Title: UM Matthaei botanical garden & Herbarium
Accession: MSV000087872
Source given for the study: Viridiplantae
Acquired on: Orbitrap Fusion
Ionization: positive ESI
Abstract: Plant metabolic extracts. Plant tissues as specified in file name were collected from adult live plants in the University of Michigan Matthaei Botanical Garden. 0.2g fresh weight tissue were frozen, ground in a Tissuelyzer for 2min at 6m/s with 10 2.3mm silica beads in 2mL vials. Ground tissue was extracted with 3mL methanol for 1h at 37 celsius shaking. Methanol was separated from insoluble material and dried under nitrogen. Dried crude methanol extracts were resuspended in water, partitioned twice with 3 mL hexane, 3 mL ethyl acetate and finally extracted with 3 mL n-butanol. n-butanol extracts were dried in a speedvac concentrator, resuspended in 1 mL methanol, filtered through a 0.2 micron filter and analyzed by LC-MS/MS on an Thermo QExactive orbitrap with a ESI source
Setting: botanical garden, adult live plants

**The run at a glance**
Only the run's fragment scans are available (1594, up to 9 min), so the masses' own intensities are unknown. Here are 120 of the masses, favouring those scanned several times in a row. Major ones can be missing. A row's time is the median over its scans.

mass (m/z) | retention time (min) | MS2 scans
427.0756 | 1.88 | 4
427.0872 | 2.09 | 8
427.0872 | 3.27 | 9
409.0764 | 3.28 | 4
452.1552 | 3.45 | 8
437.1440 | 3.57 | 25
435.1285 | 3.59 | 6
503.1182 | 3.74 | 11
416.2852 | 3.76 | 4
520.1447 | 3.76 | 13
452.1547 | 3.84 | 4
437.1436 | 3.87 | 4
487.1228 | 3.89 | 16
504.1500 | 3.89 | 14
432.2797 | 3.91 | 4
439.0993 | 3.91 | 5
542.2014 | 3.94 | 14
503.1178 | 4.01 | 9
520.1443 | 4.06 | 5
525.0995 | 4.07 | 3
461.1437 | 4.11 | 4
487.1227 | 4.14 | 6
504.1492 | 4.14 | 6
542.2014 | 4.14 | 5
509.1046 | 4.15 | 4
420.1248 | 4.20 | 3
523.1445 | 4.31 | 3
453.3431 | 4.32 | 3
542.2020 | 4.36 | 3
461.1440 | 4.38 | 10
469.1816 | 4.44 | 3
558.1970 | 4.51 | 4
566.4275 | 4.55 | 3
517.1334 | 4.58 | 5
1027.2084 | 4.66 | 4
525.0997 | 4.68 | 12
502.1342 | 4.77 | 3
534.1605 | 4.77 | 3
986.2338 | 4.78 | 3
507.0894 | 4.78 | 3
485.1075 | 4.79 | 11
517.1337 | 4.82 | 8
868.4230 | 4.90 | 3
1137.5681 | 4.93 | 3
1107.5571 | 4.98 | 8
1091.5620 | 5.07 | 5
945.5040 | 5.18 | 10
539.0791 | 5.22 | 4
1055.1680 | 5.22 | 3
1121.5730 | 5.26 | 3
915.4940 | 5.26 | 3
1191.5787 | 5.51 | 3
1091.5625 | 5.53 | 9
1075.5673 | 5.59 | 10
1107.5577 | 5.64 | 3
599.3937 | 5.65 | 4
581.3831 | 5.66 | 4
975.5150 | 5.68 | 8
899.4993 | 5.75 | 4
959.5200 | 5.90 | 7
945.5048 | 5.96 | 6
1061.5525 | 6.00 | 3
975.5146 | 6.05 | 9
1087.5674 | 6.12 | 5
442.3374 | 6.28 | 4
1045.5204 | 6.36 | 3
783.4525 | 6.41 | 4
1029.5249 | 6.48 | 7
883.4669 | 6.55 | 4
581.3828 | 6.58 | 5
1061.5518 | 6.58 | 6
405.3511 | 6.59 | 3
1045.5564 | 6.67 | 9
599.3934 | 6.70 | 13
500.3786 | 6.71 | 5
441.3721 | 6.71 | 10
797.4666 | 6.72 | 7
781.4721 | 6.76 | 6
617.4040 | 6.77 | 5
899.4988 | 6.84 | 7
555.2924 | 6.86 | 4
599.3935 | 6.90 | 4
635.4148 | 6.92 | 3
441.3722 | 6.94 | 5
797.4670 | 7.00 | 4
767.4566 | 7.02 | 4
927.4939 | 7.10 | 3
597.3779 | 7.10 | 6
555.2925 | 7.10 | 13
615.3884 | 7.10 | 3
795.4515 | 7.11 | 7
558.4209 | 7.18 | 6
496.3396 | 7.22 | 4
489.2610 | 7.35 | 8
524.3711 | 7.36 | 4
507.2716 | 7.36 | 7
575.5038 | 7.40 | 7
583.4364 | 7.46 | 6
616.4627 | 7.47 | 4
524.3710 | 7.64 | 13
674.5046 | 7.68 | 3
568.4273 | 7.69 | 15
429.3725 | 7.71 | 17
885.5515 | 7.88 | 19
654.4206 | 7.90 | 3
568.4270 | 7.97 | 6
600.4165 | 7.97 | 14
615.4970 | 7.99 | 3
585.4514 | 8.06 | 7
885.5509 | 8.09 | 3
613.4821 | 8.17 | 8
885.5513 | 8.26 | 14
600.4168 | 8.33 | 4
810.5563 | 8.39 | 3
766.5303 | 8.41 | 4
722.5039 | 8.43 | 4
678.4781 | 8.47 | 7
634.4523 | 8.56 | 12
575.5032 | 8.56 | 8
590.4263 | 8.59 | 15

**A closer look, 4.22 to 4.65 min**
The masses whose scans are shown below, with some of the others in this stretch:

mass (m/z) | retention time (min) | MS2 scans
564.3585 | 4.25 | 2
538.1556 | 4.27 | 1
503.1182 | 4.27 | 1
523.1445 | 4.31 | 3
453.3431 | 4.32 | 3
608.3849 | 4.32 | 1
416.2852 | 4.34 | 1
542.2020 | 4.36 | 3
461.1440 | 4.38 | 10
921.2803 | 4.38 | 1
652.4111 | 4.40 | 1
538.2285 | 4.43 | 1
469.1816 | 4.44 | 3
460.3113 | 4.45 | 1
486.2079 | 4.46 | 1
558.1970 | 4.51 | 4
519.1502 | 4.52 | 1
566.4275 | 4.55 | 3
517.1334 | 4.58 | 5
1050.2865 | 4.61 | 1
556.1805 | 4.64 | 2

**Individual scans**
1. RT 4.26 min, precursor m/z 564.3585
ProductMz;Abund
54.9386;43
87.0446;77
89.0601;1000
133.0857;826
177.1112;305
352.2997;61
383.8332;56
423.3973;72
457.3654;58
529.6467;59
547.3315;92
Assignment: [M+NH4]+ of C24H50O13: dodecaethylene glycol, OCCOCCOCCOCCOCCOCCOCCOCCOCCOCCOCCOCCO. Estimated probability 0.96.
Peak formulas, by exact mass:
- 547.3315 C24H51O13+ (NH3 lost)
- 177.1112 C8H17O4+ (piece *CCOCCOCCOCCO)
- 133.0857 C6H13O3+ (piece *CCOCCOCCO)
- 89.0601 C4H9O2+ (piece *CCOCCO)
- 87.0446 C4H7O2+
Chance of each structure for C24H50O13 [M+NH4]+:
- dodecaethylene glycol, OCCOCCOCCOCCOCCOCCOCCOCCOCCOCCOCCOCCO 96%
- not listed 4%

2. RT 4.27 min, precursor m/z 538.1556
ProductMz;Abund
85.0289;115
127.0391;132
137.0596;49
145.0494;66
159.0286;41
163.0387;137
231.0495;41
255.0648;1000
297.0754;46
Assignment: Likely formula C24H24O13 ([M+NH4]+, ion C24H28NO13+). Estimated probability 0.99.
Peak formulas, by exact mass:
- 297.0754 C17H13O5+
- 255.0648 C15H11O4+
- 231.0495 C9H11O7+
- 163.0387 C9H7O3+
- 159.0286 C6H7O5+
- 145.0494 C6H9O4+
- 137.0596 C8H9O2+
- 127.0391 C6H7O3+
- 85.0289 C4H5O2+
Chance of each structure for C24H24O13 [M+NH4]+:
- O=C(O)CC(=O)OCC1OC(Oc2cc(O)c3c(c2)OC=C(c2ccc(O)cc2)C3O)C(O)C(O)C1O 15%
- O=C(O)CC(=O)OCC1OC(OC2c3cccc(O)c3C(=O)c3c(O)cc(CO)cc32)C(O)C(O)C1O (in silico) 5%
- O=C(O)CC(=O)OCC1OC(Oc2cccc3c2C(=O)OC(c2ccc(O)c(O)c2)C3)C(O)C(O)C1O (in silico) 3%
- not listed 77%

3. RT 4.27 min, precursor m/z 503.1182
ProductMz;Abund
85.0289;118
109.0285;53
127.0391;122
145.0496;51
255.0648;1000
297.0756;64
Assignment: Elutes with scan 2, and the two masses fit one molecule, C24H24O13, as [M+NH4]+ there and [M+H-H2O]+ here. That would make the ion C24H23O12+.
Peak formulas, by exact mass:
- 297.0756 C17H13O5+
- 255.0648 C15H11O4+
- 145.0496 C6H9O4+
- 127.0391 C6H7O3+
- 109.0285 C6H5O2+
- 85.0289 C4H5O2+

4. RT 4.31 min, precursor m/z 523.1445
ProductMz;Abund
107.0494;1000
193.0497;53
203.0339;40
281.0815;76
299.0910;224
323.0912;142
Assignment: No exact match. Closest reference: a known compound, O=C(Cc1ccc(O)cc1)C(O)c1ccc(O)c(C2OC(CO)C(O)C(O)C2O)c1O ([M+H]+ 437.1442), shifted by +86.0004 (+C3H2O3). That gives C24H26O13 ([M+H]+). The scaffold is a hypothesis.
Peak formulas, by exact mass:
- 323.0912 C19H15O5+
- 299.0910 C17H15O5+
- 281.0815 C17H13O4+
- 203.0339 C11H7O4+
- 193.0497 C10H9O4+
- 107.0494 C7H7O+

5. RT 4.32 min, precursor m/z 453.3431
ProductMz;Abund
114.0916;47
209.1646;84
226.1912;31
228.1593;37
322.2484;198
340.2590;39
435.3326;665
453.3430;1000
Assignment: Tentatively O=C1CCCCCNC(=O)CCCCCNC(=O)CCCCCNC(=O)CCCCCN1 (C24H44N4O4, [M+H]+). Estimated probability 0.64.
Peak formulas, by exact mass:
- 453.3430 C24H45N4O4+ (precursor)
- 435.3326 C24H43N4O3+ (H2O lost)
- 340.2590 C18H34N3O3+ (C6H11NO lost)
- 322.2484 C18H32N3O2+ (C6H13NO2 lost)
- 228.1593 C12H22NO3+
- 226.1912 C12H24N3O+
- 209.1646 C12H21N2O+
- 114.0916 C6H12NO+
Chance of each structure for C24H44N4O4 [M+H]+:
- O=C1CCCCCNC(=O)CCCCCNC(=O)CCCCCNC(=O)CCCCCN1 64%
- not listed 36%

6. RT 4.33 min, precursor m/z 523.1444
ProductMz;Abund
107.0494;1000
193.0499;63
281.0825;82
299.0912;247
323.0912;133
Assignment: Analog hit: Coatlin A | O=C(c1ccc(O)c(C2OC(CO)C(O)C(O)C2O)c1O)C(O)Cc1ccc(O)cc1 | [M+H]+ | delta +86.0004 | +C3H2O3. Likely C24H26O13, observed as [M+H]+. The formula is firmer than the structure.
Peak formulas, by exact mass:
- 323.0912 C19H15O5+
- 299.0912 C17H15O5+
- 193.0499 C10H9O4+
- 107.0494 C7H7O+

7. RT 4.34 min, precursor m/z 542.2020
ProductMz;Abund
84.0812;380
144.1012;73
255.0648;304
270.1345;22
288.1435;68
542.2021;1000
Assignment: Likely formula C28H31NO10 ([M+H]+, ion C28H32NO10+). Estimated probability 0.96.
Peak formulas, by exact mass:
- 542.2021 C28H32NO10+ (precursor)
- 288.1435 C13H22NO6+
- 270.1345 C13H20NO5+
- 255.0648 C15H11O4+
- 144.1012 C7H14NO2+
- 84.0812 C5H10N+

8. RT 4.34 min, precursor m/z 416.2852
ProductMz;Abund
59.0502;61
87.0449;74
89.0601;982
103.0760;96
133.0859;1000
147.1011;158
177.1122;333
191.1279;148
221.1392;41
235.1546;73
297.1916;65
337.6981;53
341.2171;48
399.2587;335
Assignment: Likely formula C18H38O9 ([M+NH4]+, ion C18H42NO9+). Estimated probability 0.97.
Peak formulas, by exact mass:
- 399.2587 C18H39O9+ (NH3 lost)
- 341.2171 C15H33O8+ (C3H9NO lost)
- 297.1916 C13H29O7+ (C5H13NO2 lost)
- 221.1392 C10H21O5+
- 191.1279 C9H19O4+
- 177.1122 C8H17O4+
- 147.1011 C7H15O3+
- 133.0859 C6H13O3+
- 103.0760 C5H11O2+
- 89.0601 C4H9O2+
- 87.0449 C4H7O2+
Chance of each structure for C18H38O9 [M+NH4]+:
- CC(O)COC(C)COCCOCCOCCOCCOCCOCCO (in silico) 13%
- COCCOCCOCCOCCOCCOCCOCCOCCCO 5%
- COCCOCCOCCOCCOCCOCCOCCOCCOC 5%
- CC(CO)OCC(C)OCCOCCOCCOCCOCCOCCO (in silico) 3%
- not listed 74%

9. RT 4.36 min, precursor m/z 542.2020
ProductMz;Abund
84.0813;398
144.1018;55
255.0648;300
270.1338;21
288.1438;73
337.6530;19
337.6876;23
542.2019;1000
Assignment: Likely formula C28H31NO10 ([M+H]+, ion C28H32NO10+). Estimated probability 0.94.
Peak formulas, by exact mass:
- 542.2019 C28H32NO10+ (precursor)
- 288.1438 C13H22NO6+
- 270.1338 C13H20NO5+
- 255.0648 C15H11O4+
- 144.1018 C7H14NO2+
- 84.0813 C5H10N+

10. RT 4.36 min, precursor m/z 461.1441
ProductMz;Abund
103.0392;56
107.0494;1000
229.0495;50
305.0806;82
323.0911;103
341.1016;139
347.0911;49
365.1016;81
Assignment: Ion formula C23H25O10+; adduct and structure open. Estimated probability 0.96.
Peak formulas, by exact mass:
- 365.1016 C21H17O6+
- 347.0911 C21H15O5+
- 341.1016 C19H17O6+ (C4H8O4 lost)
- 323.0911 C19H15O5+ (C4H10O5 lost)
- 229.0495 C13H9O4+
- 107.0494 C7H7O+
- 103.0392 C4H7O3+

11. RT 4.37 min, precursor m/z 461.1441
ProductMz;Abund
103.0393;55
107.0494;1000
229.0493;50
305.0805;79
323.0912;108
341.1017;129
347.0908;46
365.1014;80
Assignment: Ion formula C23H25O10+; adduct and structure open. Estimated probability 0.96.
Peak formulas, by exact mass:
- 365.1014 C21H17O6+
- 347.0908 C21H15O5+
- 341.1017 C19H17O6+ (C4H8O4 lost)
- 323.0912 C19H15O5+ (C4H10O5 lost)
- 229.0493 C13H9O4+
- 107.0494 C7H7O+
- 103.0393 C4H7O3+

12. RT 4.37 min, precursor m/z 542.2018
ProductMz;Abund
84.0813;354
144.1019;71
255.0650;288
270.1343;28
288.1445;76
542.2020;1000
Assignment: Likely formula C28H31NO10 ([M+H]+, ion C28H32NO10+). Estimated probability 0.95. Class: Isoflavonoids.
Peak formulas, by exact mass:
- 542.2020 C28H32NO10+ (precursor)
- 288.1445 C13H22NO6+
- 270.1343 C13H20NO5+
- 255.0650 C15H11O4+
- 144.1019 C7H14NO2+
- 84.0813 C5H10N+

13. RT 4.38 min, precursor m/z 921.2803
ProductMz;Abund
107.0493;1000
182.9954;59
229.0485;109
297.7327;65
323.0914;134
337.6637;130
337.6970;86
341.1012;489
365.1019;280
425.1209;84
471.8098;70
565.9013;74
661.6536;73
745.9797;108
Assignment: Tentative composition C46H49O20+. Estimated probability 0.52.
Peak formulas, by exact mass:
- 365.1019 C21H17O6+
- 341.1012 C19H17O6+
- 323.0914 C19H15O5+
- 229.0485 C13H9O4+
- 107.0493 C7H7O+

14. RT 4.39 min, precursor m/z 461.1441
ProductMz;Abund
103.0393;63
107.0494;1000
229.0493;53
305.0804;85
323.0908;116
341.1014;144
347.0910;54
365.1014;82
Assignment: Likely formula C23H24O10 ([M+H]+, ion C23H25O10+). Estimated probability 0.86.
Peak formulas, by exact mass:
- 365.1014 C21H17O6+
- 347.0910 C21H15O5+
- 341.1014 C19H17O6+ (C4H8O4 lost)
- 323.0908 C19H15O5+ (C4H10O5 lost)
- 229.0493 C13H9O4+
- 107.0494 C7H7O+
- 103.0393 C4H7O3+

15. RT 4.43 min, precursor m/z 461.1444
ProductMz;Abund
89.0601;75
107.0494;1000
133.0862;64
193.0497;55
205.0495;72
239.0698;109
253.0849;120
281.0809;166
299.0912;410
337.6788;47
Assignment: Ion formula C23H25O10+; adduct and structure open. Estimated probability 0.99.
Peak formulas, by exact mass:
- 299.0912 C17H15O5+ (C6H10O5 lost)
- 281.0809 C17H13O4+ (C6H12O6 lost)
- 253.0849 C16H13O3+
- 239.0698 C15H11O3+
- 205.0495 C11H9O4+
- 193.0497 C10H9O4+
- 133.0862 C6H13O3+
- 107.0494 C7H7O+
- 89.0601 C4H9O2+
Chance of each structure for C23H24O10 [M+H]+:
- O=C1C=C(c2ccc(O)cc2OC2OC(CO)C(O)C(O)C2O)C(Cc2ccc(O)cc2)O1 6%
- Spinonin, O=C1C=C(c2ccc(O)cc2OC2OC(CO)C(O)C(O)C2O)OC1Cc1ccc(O)cc1 4%
- O=C1C=C(c2ccc(O)cc2)C(O)Cc2ccc(OC3OC(CO)C(O)C(O)C3O)cc2O1 4%
- not listed 86%

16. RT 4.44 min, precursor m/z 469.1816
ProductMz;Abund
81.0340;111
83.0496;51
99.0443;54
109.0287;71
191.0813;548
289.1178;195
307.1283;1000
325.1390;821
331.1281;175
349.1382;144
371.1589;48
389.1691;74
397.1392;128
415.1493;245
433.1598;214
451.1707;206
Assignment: Tentative composition C21H29N2O10+. Estimated probability 0.85.
Peak formulas, by exact mass:
- 451.1707 C21H27N2O9+ (H2O lost)
- 433.1598 C21H25N2O8+ (2 H2O lost)
- 415.1493 C21H23N2O7+ (3 H2O lost)
- 397.1392 C21H21N2O6+
- 389.1691 C20H25N2O6+ (CH4O4 lost)
- 371.1589 C20H23N2O5+
- 349.1382 C17H21N2O6+ (C4H8O4 lost)
- 331.1281 C17H19N2O5+ (C4H10O5 lost)
- 325.1390 C15H21N2O6+ (C6H8O4 lost)
- 307.1283 C15H19N2O5+ (C6H10O5 lost)
- 289.1178 C15H17N2O4+ (C6H12O6 lost)
- 191.0813 C10H11N2O2+
- 109.0287 C6H5O2+
- 99.0443 C5H7O2+
- 83.0496 C5H7O+
- 81.0340 C5H5O+

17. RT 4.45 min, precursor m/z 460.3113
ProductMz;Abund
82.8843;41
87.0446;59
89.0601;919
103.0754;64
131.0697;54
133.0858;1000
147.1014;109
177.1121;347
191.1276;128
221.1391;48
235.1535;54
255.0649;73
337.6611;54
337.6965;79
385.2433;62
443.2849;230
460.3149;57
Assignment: Likely formula C20H42O10 ([M+NH4]+, ion C20H46NO10+). Estimated probability 0.97.
Peak formulas, by exact mass:
- 460.3149 C20H46NO10+ (precursor)
- 443.2849 C20H43O10+ (NH3 lost)
- 385.2433 C17H37O9+ (C3H9NO lost)
- 235.1535 C11H23O5+
- 221.1391 C10H21O5+
- 191.1276 C9H19O4+
- 177.1121 C8H17O4+
- 147.1014 C7H15O3+
- 133.0858 C6H13O3+
- 131.0697 C6H11O3+
- 103.0754 C5H11O2+
- 89.0601 C4H9O2+
- 87.0446 C4H7O2+
Chance of each structure for C20H42O10 [M+NH4]+:
- CC(O)COC(C)COCCOCCOCCOCCOCCOCCOCCO (in silico) 9%
- CC(CO)OCC(C)OCCOCCOCCOCCOCCOCCOCCO (in silico) 6%
- not listed 85%

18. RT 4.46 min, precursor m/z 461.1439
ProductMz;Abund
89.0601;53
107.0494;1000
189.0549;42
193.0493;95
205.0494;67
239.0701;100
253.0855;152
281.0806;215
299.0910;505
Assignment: Ion formula C23H25O10+; adduct and structure open. Estimated probability 0.99.
Peak formulas, by exact mass:
- 299.0910 C17H15O5+ (C6H10O5 lost)
- 281.0806 C17H13O4+ (C6H12O6 lost)
- 253.0855 C16H13O3+
- 239.0701 C15H11O3+
- 205.0494 C11H9O4+
- 193.0493 C10H9O4+
- 189.0549 C11H9O3+
- 107.0494 C7H7O+
- 89.0601 C4H9O2+

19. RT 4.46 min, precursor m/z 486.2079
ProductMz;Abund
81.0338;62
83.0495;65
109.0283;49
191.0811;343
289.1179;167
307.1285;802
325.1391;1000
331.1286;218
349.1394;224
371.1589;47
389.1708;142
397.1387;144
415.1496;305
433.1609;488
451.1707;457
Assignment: Likely formula C21H28N2O10 ([M+NH4]+, ion C21H32N3O10+). Estimated probability 0.72.
Peak formulas, by exact mass:
- 451.1707 C21H27N2O9+ (H2O + NH3 lost)
- 433.1609 C21H25N2O8+ (2 H2O + NH3 lost)
- 415.1496 C21H23N2O7+
- 397.1387 C21H21N2O6+
- 389.1708 C20H25N2O6+
- 371.1589 C20H23N2O5+
- 349.1394 C17H21N2O6+ (C4H11NO4 lost)
- 325.1391 C15H21N2O6+ (C6H11NO4 lost)
- 307.1285 C15H19N2O5+ (C6H13NO5 lost)
- 289.1179 C15H17N2O4+ (C6H15NO6 lost)
- 191.0811 C10H11N2O2+
- 109.0283 C6H5O2+
- 83.0495 C5H7O+
- 81.0338 C5H5O+

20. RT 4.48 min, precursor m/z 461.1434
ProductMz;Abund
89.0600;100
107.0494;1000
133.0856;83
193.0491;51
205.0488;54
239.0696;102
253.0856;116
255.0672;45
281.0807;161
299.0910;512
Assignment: Ion formula C23H25O10+; adduct and structure open. Estimated probability 0.99.
Peak formulas, by exact mass:
- 299.0910 C17H15O5+ (C6H10O5 lost)
- 281.0807 C17H13O4+ (C6H12O6 lost)
- 253.0856 C16H13O3+
- 239.0696 C15H11O3+
- 205.0488 C11H9O4+
- 193.0491 C10H9O4+
- 133.0856 C6H13O3+
- 107.0494 C7H7O+
- 89.0600 C4H9O2+

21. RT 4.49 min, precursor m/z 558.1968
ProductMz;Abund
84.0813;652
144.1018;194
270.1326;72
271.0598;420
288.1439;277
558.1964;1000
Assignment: Tentative formulas, best first: C28H32NO11+ 0.74. Assuming C28H32NO11+: fragments: 288.1439 C13H22NO6+, 271.0598 C15H11O5+, 270.1326 C13H20NO5+, 144.1018 C7H14NO2+, 84.0813 C5H10N+.

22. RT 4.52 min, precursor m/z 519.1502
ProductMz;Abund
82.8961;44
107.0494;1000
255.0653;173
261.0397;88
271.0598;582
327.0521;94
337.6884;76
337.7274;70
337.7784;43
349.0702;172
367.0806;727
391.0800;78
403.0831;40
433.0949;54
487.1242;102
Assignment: Tentative composition C25H27O12+. A better scan would help confirm this. Estimated probability 0.62.
Peak formulas, by exact mass:
- 487.1242 C24H23O11+ (CH4O lost)
- 391.0800 C22H15O7+
- 367.0806 C20H15O7+ (C5H12O5 lost)
- 271.0598 C15H11O5+
- 261.0397 C13H9O6+
- 255.0653 C15H11O4+
- 107.0494 C7H7O+

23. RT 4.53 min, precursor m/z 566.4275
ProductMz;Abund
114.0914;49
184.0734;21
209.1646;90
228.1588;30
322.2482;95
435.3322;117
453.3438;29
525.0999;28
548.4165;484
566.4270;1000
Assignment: Tentatively O=C1CCCCCNC(=O)CCCCCNC(=O)CCCCCNC(=O)CCCCCNC(=O)CCCCCN1 (C30H55N5O5, [M+H]+). Estimated probability 0.55.
Peak formulas, by exact mass:
- 566.4270 C30H56N5O5+ (precursor)
- 548.4165 C30H54N5O4+ (H2O lost)
- 453.3438 C24H45N4O4+ (C6H11NO lost)
- 435.3322 C24H43N4O3+ (C6H13NO2 lost)
- 322.2482 C18H32N3O2+
- 228.1588 C12H22NO3+
- 209.1646 C12H21N2O+
- 114.0914 C6H12NO+
Chance of each structure for C30H55N5O5 [M+H]+:
- O=C1CCCCCNC(=O)CCCCCNC(=O)CCCCCNC(=O)CCCCCNC(=O)CCCCCN1 55%
- not listed 45%

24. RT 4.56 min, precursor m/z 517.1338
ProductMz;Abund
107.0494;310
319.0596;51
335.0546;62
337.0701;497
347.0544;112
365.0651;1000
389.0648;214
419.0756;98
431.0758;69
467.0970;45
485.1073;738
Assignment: Tentative composition C25H25O12+. Estimated probability 0.87.
Peak formulas, by exact mass:
- 485.1073 C24H21O11+ (CH4O lost)
- 467.0970 C24H19O10+
- 431.0758 C24H15O8+
- 419.0756 C23H15O8+
- 389.0648 C22H13O7+
- 365.0651 C20H13O7+ (C5H12O5 lost)
- 337.0701 C19H13O6+ (C6H12O6 lost)
- 335.0546 C19H11O6+ (C6H14O6 lost)
- 319.0596 C19H11O5+ (C6H14O7 lost)
- 107.0494 C7H7O+

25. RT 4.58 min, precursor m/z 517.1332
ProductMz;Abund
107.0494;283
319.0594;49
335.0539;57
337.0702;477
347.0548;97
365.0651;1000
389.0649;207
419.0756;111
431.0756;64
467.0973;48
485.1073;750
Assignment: Likely formula C25H24O12 ([M+H]+, ion C25H25O12+). Estimated probability 0.74.
Peak formulas, by exact mass:
- 485.1073 C24H21O11+ (CH4O lost)
- 467.0973 C24H19O10+
- 431.0756 C24H15O8+
- 419.0756 C23H15O8+
- 389.0649 C22H13O7+
- 365.0651 C20H13O7+ (C5H12O5 lost)
- 337.0702 C19H13O6+ (C6H12O6 lost)
- 335.0539 C19H11O6+ (C6H14O6 lost)
- 319.0594 C19H11O5+ (C6H14O7 lost)
- 107.0494 C7H7O+

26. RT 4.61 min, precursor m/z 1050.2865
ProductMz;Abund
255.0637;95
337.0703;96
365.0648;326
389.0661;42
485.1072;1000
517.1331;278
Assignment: Comes out with scan 25, and the two masses fit one molecule, C25H24O12, as [M+H]+ there and [2M+NH4]+ here. The ion is then C50H52NO24+.
Peak formulas, by exact mass:
- 517.1331 C25H25O12+
- 485.1072 C24H21O11+
- 389.0661 C22H13O7+
- 365.0648 C20H13O7+
- 337.0703 C19H13O6+

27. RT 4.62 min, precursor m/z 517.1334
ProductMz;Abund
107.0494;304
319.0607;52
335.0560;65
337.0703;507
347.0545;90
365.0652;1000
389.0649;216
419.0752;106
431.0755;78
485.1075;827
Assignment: Tentative composition C25H25O12+. Estimated probability 0.87.
Peak formulas, by exact mass:
- 485.1075 C24H21O11+ (CH4O lost)
- 431.0755 C24H15O8+
- 419.0752 C23H15O8+
- 389.0649 C22H13O7+
- 365.0652 C20H13O7+ (C5H12O5 lost)
- 337.0703 C19H13O6+ (C6H12O6 lost)
- 335.0560 C19H11O6+ (C6H14O6 lost)
- 319.0607 C19H11O5+ (C6H14O7 lost)
- 107.0494 C7H7O+

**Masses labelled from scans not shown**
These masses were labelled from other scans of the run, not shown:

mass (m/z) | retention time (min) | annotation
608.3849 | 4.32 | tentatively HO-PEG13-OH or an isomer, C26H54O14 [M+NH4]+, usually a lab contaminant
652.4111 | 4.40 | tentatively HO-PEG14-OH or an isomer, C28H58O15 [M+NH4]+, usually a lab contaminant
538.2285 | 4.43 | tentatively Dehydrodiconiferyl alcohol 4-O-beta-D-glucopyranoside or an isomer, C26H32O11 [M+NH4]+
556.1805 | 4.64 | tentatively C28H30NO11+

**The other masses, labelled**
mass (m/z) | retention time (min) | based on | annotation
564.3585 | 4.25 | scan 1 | dodecaethylene glycol, C24H50O13 [M+NH4]+, usually a lab contaminant
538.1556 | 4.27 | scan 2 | probably C24H24O13 [M+NH4]+
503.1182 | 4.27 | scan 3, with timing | probably [M+H-H2O]+ of the molecule that gives 538.1556 (C24H24O13)
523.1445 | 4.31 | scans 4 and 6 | probably C24H26O13 [M+H]+
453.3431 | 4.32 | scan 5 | tentatively O=C1CCCCCNC(=O)CCCCCNC(=O)CCCCCNC(=O)CCCCCN1, C24H44N4O4 [M+H]+, usually a lab contaminant
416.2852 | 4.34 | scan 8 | probably C18H38O9 [M+NH4]+
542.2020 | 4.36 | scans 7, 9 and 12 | probably C28H31NO10 [M+H]+
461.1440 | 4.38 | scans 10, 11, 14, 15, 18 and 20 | probably C23H24O10 [M+H]+
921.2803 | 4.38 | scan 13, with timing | probably [2M+H]+ of the molecule that gives 461.1440 (C23H24O10)
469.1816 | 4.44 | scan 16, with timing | probably [M+H]+ of the molecule that gives 486.2079 (C21H28N2O10)
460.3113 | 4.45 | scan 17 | probably C20H42O10 [M+NH4]+
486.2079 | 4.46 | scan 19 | probably C21H28N2O10 [M+NH4]+
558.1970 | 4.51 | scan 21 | unlabelled
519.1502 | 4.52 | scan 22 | tentatively C25H27O12+
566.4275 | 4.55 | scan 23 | tentatively O=C1CCCCCNC(=O)CCCCCNC(=O)CCCCCNC(=O)CCCCCNC(=O)CCCCCN1, C30H55N5O5 [M+H]+, usually a lab contaminant
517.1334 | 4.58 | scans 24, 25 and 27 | probably C25H24O12 [M+H]+
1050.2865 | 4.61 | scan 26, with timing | probably [2M+NH4]+ of the molecule that gives 517.1334 (C25H24O12)

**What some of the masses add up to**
- At 4.27 min, 2 masses probably come from one molecule, C24H24O13: 538.1556 [M+NH4]+ and 503.1182 [M+H-H2O]+.
- At 4.38 min, 2 masses probably come from one molecule, C23H24O10: 461.1440 [M+H]+ and 921.2803 [2M+H]+.
- At 4.46 min, 2 masses probably come from one molecule, C21H28N2O10: 486.2079 [M+NH4]+ and 469.1816 [M+H]+.
- At 4.58 min, 2 masses probably come from one molecule, C25H24O12: 517.1334 [M+H]+ and 1050.2865 [2M+NH4]+.